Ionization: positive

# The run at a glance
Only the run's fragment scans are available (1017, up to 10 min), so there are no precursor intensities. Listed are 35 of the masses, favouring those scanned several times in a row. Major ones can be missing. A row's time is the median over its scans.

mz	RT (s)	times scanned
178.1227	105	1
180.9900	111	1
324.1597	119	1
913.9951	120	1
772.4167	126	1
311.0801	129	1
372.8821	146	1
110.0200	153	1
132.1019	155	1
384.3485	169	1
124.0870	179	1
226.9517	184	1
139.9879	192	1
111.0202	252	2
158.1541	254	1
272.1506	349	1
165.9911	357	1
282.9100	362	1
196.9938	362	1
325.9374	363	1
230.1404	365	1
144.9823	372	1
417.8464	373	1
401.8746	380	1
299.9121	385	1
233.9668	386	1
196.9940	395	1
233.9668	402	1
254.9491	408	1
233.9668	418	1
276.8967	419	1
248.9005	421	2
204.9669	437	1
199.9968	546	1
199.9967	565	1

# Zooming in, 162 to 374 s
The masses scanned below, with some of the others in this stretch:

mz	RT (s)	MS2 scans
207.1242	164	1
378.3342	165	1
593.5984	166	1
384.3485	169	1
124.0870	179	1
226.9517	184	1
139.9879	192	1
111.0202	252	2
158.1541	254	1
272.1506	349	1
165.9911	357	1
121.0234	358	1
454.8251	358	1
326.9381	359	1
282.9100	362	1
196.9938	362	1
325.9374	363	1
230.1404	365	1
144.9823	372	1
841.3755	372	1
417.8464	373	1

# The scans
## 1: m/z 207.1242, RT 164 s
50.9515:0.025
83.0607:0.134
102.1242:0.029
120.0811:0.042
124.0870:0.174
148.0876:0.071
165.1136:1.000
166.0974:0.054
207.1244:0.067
Likely formula C10H14N4O ([M+H]+, ion C10H15N4O+).
Assigned peaks: 83.0607: C4H7N2+; 120.0811: C8H10N+; 124.0870: C6H10N3+; 148.0876: C8H10N3+; 165.1136: C8H13N4+; 166.0974: C8H12N3O+; 207.1244: precursor

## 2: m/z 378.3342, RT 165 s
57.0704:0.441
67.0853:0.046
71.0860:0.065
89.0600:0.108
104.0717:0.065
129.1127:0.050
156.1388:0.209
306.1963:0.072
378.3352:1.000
Likely formula C22H45NO2 ([M+Na]+, ion C22H45NNaO2+). Likely class: Fatty Acyls. Another ion of the same compound would help confirm this.
Assigned peaks: 57.0704: C4H9+; 71.0860: C5H11+; 104.0717: C4H10NO2+; 156.1388: C9H18NO+; 378.3352: precursor

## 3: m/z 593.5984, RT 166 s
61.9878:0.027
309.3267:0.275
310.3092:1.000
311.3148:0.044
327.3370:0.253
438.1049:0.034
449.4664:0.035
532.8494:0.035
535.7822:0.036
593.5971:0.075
Tentatively CCCCCCCCCCCCCCCCCC(=O)NCCNC(=O)CCCCCCCCCCCCCCCCC or a related isomer (C38H76N2O2, [M+H]+). Likely class: Fatty Acyls.
Assigned peaks: 309.3267: C20H41N2+; 310.3092: C20H40NO+; 327.3370: C20H43N2O+; 593.5971: precursor

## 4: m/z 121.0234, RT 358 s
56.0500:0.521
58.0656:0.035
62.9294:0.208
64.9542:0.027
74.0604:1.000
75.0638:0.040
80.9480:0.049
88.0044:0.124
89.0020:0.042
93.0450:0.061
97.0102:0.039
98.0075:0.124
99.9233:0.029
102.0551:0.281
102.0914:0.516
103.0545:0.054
No formula scored well. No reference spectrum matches.

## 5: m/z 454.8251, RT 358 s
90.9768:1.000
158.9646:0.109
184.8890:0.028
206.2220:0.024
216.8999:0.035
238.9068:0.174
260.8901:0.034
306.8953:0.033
Likely inorganic or metal-containing ion.

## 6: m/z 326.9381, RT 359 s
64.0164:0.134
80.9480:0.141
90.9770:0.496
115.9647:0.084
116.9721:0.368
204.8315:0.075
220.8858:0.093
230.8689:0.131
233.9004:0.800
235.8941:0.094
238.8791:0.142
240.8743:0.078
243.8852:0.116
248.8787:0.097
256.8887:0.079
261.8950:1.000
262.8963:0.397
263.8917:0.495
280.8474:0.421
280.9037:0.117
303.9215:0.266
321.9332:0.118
Likely inorganic or metal-containing ion.

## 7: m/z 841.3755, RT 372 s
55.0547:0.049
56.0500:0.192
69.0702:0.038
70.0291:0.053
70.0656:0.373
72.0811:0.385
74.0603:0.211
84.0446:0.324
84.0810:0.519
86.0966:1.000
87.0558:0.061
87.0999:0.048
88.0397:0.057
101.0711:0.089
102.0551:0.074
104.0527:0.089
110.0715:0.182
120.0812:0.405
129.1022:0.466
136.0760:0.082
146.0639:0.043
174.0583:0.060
No formula scored well. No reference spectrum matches.

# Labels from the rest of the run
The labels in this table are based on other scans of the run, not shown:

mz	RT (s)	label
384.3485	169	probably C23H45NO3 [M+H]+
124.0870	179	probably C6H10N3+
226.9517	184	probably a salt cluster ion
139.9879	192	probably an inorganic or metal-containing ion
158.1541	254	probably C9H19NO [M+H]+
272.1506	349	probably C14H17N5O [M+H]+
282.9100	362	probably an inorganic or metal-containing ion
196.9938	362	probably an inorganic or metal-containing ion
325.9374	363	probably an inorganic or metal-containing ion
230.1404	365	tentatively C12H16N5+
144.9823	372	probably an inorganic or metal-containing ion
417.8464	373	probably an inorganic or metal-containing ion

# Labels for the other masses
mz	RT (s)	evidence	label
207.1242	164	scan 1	probably C10H14N4O [M+H]+
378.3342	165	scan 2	probably C22H45NO2 [M+Na]+
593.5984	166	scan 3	tentatively CCCCCCCCCCCCCCCCCC(=O)NCCNC(=O)CCCCCCCCCCCCCCCCC or an isomer, C38H76N2O2 [M+H]+, usually a lab contaminant
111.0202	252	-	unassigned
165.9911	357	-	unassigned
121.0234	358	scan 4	unassigned
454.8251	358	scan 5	probably an inorganic or metal-containing ion
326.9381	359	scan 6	probably an inorganic or metal-containing ion
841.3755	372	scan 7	unassigned